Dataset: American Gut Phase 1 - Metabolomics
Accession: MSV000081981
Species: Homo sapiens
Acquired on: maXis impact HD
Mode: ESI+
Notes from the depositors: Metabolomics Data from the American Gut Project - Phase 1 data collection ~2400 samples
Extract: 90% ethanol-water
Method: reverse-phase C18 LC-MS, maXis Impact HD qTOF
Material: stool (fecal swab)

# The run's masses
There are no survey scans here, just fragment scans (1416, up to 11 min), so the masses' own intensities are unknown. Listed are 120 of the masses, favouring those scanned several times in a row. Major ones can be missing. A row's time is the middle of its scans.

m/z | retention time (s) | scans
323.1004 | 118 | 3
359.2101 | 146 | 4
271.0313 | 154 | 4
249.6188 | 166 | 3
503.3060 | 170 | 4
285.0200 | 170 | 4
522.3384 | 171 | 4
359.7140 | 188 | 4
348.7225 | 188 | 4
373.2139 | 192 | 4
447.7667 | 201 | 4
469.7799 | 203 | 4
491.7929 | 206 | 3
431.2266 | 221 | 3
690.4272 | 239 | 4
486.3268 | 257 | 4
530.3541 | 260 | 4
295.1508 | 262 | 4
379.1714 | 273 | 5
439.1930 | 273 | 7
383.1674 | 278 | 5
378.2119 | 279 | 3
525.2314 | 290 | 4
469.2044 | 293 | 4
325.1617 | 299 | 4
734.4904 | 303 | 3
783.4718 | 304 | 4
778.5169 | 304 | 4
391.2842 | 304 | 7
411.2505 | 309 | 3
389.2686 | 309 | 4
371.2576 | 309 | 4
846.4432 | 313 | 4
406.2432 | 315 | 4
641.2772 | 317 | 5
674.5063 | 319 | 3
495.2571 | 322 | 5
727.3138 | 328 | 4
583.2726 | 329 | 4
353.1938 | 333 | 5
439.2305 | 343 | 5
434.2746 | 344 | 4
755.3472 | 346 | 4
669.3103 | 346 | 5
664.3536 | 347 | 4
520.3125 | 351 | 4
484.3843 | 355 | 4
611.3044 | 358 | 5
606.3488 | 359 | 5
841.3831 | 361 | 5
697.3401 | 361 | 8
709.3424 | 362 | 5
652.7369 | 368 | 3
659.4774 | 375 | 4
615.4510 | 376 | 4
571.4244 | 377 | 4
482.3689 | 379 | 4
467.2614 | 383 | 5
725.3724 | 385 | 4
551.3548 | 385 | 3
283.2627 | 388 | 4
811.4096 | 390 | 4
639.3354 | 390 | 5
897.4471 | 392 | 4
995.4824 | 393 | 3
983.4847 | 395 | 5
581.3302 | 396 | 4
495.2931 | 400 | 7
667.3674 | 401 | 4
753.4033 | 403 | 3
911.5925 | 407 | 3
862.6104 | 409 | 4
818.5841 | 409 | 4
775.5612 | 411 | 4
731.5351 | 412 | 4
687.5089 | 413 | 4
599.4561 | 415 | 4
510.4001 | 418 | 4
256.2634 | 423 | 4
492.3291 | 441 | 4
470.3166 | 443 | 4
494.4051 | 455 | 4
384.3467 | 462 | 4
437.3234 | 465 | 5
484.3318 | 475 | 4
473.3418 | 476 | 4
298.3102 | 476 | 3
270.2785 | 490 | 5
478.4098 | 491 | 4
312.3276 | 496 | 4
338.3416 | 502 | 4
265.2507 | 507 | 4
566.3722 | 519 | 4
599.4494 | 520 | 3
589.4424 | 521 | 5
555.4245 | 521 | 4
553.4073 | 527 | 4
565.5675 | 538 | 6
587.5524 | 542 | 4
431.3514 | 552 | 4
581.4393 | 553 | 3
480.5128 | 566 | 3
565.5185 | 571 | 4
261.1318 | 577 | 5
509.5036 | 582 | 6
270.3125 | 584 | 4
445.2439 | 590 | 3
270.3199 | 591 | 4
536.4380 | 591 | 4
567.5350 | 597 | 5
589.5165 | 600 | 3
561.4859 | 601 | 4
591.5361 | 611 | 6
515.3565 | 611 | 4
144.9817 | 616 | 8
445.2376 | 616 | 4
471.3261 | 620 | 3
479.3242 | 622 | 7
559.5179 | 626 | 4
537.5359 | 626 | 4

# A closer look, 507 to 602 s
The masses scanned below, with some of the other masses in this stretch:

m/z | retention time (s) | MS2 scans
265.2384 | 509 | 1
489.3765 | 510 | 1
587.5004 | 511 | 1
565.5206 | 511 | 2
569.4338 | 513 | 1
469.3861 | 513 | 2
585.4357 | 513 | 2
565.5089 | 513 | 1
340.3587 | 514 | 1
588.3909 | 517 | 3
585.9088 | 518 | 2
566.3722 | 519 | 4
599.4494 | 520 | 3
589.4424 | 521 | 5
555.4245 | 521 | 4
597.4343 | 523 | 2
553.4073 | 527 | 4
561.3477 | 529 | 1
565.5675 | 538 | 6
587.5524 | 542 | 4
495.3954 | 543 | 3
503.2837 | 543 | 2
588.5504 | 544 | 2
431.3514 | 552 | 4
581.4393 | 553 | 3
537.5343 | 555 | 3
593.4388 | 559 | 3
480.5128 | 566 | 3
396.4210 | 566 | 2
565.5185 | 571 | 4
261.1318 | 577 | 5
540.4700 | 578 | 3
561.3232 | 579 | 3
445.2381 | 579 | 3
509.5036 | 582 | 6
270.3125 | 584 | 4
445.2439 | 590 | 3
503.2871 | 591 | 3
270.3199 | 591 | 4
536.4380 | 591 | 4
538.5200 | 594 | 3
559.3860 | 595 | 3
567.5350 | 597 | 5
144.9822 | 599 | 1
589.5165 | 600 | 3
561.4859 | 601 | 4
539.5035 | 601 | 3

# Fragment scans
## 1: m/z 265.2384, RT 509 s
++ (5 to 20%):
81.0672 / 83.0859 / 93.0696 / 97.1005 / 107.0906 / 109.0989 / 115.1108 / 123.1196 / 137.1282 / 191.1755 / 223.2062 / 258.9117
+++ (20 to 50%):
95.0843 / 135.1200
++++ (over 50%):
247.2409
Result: Unknown.

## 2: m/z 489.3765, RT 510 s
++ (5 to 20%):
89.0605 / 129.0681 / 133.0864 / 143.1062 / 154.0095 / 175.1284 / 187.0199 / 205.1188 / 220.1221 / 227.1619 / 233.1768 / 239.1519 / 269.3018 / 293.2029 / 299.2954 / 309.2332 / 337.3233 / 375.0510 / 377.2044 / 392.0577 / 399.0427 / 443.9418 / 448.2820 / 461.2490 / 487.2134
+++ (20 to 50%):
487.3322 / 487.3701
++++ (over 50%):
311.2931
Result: Tentative composition C27H53O7+. A better scan would help confirm this.

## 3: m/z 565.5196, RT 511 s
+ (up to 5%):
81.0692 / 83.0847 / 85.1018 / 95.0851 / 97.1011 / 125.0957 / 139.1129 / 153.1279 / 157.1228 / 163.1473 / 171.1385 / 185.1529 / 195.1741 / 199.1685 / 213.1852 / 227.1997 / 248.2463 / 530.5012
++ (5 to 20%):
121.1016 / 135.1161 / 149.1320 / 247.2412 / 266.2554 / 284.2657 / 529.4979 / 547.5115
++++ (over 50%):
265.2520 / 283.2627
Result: The ion is C36H69O4+. (p = 1.00). Likely class: Fatty Acyls.
Fragment ions:
- 529.4979 C36H65O2+
- 283.2627 C18H35O2+
- 265.2520 C18H33O+
- 247.2412 C18H31+
- 213.1852 C13H25O2+
- 199.1685 C12H23O2+
- 195.1741 C13H23O+
- 185.1529 C11H21O2+
- 157.1228 C9H17O2+
- 149.1320 C11H17+
- 135.1161 C10H15+
- 125.0957 C8H13O+
- 121.1016 C9H13+
- 97.1011 C7H13+
- 95.0851 C7H11+
- 85.1018 C6H13+

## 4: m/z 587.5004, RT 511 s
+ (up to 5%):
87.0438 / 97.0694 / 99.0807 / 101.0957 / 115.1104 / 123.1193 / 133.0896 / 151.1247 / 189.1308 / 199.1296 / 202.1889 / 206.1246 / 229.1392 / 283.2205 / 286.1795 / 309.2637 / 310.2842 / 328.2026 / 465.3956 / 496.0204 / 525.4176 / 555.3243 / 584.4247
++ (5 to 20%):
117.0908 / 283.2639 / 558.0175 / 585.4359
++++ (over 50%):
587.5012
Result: The ion is C36H68NaO4+. This ion alone may not settle the call.

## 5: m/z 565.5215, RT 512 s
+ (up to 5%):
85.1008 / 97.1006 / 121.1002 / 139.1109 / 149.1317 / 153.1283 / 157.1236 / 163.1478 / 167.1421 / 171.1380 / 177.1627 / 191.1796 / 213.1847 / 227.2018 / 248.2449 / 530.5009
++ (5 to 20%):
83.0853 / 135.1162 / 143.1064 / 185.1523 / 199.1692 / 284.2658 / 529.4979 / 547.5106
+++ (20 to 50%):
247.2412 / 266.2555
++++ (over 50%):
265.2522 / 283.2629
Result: The ion is C36H69O4+. (p = 1.00). Likely class: Fatty Acyls.
Fragment ions:
- 547.5106 C36H67O3+
- 529.4979 C36H65O2+
- 283.2629 C18H35O2+
- 265.2522 C18H33O+
- 247.2412 C18H31+
- 199.1692 C12H23O2+
- 185.1523 C11H21O2+
- 163.1478 C12H19+
- 149.1317 C11H17+
- 143.1064 C8H15O2+
- 139.1109 C9H15O+
- 135.1162 C10H15+
- 97.1006 C7H13+
- 83.0853 C6H11+

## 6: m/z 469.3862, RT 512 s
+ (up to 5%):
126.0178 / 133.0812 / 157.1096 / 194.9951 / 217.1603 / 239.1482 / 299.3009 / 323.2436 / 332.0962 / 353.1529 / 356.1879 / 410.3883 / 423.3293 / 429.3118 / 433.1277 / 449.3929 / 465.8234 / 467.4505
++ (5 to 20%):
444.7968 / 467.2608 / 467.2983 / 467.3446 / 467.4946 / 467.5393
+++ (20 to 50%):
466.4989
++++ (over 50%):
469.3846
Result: Tentative composition C26H54NaO5+. This ion alone may not settle the call.

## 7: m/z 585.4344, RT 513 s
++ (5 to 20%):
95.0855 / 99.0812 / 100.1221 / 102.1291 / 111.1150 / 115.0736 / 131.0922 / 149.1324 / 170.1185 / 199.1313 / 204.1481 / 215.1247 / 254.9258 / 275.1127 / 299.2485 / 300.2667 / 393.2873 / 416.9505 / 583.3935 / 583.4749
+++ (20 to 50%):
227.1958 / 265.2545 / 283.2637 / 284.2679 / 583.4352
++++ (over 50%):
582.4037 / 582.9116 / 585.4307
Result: Tentative composition C31H62NaO8+. A better scan would help confirm this. Much of the strong signal is not assigned to this ion.

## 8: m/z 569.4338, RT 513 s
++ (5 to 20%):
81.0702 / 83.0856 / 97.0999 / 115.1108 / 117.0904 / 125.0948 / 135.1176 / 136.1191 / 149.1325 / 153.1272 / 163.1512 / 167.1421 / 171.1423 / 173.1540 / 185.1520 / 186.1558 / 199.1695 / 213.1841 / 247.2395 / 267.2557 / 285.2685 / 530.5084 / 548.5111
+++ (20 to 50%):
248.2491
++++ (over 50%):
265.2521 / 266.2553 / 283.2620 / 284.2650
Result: Fragments with one fitting formula: 173.1540 C10H21O2+, 149.1325 C11H17+, 83.0856 C6H11+, 81.0702 C6H9+.

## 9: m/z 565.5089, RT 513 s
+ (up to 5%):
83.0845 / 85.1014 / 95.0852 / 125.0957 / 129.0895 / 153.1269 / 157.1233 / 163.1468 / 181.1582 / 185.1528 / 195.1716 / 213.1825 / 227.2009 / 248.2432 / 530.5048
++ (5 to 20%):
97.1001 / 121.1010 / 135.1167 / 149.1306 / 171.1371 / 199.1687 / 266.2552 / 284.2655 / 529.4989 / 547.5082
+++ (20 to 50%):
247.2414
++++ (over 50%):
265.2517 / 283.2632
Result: Fragments with one fitting formula: 135.1167 C10H15+, 121.1010 C9H13+, 97.1001 C7H13+.

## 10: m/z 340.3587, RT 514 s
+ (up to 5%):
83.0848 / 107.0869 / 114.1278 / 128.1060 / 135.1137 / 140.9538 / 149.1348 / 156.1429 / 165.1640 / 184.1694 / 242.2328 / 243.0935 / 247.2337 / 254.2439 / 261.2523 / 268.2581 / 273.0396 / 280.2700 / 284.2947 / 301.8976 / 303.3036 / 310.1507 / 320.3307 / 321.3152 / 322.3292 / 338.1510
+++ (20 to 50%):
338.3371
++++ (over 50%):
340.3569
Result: The ion is C22H46NO+. A better scan would help confirm this.

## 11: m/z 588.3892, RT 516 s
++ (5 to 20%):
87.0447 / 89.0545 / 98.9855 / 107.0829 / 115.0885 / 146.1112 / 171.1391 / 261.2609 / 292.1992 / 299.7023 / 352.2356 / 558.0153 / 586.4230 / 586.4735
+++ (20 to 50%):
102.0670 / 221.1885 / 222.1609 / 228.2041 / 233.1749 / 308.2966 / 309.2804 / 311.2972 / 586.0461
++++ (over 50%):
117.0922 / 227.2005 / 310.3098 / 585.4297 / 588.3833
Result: Tentative composition C34H54NO7+. A better scan would help confirm this.

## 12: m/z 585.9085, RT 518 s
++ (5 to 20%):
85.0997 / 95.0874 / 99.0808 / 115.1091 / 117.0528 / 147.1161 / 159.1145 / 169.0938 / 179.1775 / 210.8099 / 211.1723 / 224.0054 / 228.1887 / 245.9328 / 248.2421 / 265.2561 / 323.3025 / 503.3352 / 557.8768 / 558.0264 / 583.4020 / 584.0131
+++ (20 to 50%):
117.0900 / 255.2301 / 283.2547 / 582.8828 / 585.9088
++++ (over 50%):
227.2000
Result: Mass differences fit C2H4 to 557.8768. Fragments with one fitting formula: 147.1161 C11H15+, 99.0808 C6H11O+.

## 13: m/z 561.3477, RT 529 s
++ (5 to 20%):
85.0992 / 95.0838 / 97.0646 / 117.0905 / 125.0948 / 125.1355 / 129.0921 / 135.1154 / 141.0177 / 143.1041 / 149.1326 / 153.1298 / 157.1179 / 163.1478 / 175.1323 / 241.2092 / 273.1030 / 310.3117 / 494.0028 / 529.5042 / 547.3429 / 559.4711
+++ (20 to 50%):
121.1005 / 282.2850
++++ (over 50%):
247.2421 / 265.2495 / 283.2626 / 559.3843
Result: Fragments with one fitting formula: 163.1478 C12H19+, 149.1326 C11H17+, 121.1005 C9H13+.

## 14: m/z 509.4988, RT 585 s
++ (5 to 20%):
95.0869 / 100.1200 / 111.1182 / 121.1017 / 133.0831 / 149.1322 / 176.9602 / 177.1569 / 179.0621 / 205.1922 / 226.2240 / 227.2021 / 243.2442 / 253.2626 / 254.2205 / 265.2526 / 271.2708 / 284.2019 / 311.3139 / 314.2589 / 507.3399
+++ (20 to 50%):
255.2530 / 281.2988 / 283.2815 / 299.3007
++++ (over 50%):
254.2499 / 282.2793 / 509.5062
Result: Fragments with one fitting formula: 149.1322 C11H17+, 121.1017 C9H13+.

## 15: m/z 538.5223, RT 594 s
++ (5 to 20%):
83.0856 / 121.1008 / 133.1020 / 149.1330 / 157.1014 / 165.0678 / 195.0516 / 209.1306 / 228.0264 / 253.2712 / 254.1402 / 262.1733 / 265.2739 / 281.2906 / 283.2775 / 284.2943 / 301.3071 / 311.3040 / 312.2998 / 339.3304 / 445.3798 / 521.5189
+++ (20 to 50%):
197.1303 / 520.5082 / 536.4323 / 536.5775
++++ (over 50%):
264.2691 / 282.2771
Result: [M+H]+ of Cer 18:1;O2/16:0, C34H67NO3 (rule-based lipid annotation). Double-bond positions are not determined.
Fragment ions:
- 520.5082 C34H66NO2+
- 284.2943 C18H38NO+
- 282.2771 C18H36NO+
- 264.2691 C18H34N+
- 157.1014 C12H13+
- 149.1330 C11H17+
- 121.1008 C9H13+
- 83.0856 C6H11+

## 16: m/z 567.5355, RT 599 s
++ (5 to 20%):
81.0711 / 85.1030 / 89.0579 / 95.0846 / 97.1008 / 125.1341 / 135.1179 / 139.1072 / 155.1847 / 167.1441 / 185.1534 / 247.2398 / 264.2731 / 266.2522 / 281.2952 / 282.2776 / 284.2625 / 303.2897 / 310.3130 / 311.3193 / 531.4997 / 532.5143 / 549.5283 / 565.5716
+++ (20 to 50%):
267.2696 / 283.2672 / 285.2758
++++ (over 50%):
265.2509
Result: The ion is C36H71O4+. A better scan would help confirm this.

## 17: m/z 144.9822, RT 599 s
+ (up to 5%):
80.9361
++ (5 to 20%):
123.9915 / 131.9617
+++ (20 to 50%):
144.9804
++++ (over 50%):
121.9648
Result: Likely inorganic or metal-containing ion. (p = 0.65)

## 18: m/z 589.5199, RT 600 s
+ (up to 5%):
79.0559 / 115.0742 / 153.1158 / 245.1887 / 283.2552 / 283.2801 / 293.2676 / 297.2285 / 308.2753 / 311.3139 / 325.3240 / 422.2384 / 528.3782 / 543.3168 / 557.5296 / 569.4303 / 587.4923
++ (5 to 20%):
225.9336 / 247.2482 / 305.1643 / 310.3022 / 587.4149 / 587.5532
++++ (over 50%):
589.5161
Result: Tentative composition C38H69O4+. A better scan would help confirm this.

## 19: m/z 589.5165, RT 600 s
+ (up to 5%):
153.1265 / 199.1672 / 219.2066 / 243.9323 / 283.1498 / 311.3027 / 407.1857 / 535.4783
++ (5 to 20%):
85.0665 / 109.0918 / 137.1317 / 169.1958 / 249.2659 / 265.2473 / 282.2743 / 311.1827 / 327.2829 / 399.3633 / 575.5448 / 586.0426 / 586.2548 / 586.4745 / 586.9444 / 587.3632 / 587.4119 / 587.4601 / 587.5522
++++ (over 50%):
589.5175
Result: Tentative composition C38H69O4+. A better scan would help confirm this.

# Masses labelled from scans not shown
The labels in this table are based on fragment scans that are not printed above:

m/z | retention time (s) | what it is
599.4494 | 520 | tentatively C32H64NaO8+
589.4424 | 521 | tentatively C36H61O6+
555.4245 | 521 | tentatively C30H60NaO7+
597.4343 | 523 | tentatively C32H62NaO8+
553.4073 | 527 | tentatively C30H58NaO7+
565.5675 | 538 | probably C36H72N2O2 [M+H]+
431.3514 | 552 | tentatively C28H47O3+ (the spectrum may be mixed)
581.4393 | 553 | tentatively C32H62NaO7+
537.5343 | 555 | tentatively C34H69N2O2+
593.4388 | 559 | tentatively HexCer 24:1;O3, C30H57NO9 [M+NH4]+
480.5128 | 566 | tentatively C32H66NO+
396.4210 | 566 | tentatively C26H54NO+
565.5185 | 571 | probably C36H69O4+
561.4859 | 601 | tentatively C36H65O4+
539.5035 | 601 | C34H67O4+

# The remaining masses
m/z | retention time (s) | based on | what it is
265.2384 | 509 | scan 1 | unassigned
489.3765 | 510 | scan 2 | tentatively C27H53O7+
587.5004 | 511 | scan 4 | probably C36H68NaO4+
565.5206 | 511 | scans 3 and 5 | C36H69O4+
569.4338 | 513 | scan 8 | unassigned
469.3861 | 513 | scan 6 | tentatively C26H54NaO5+
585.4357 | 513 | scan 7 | tentatively C31H62NaO8+ (the spectrum may be mixed)
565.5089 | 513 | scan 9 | unassigned
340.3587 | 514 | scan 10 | probably C22H46NO+
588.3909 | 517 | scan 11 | tentatively C34H54NO7+
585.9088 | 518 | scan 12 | unassigned
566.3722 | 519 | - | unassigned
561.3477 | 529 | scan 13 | unassigned
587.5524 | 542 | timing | probably [M+Na]+ of the molecule that gives 565.5675 (C36H72N2O2)
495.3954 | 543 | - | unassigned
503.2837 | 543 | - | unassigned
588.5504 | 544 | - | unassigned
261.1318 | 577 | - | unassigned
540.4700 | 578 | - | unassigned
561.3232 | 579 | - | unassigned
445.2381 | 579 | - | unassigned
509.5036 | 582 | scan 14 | unassigned
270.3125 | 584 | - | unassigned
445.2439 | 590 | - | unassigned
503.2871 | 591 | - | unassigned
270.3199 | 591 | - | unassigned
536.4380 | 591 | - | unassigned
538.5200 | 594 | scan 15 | Cer 18:1;O2/16:0, C34H67NO3 [M+H]+
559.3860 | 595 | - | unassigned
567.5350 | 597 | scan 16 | probably C36H71O4+
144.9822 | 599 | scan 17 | probably an inorganic or metal-containing ion
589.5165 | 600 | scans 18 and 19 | tentatively C38H69O4+

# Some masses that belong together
- At 538 s, 2 masses probably come from one molecule, C36H72N2O2: 565.5675 [M+H]+ and 587.5524 [M+Na]+.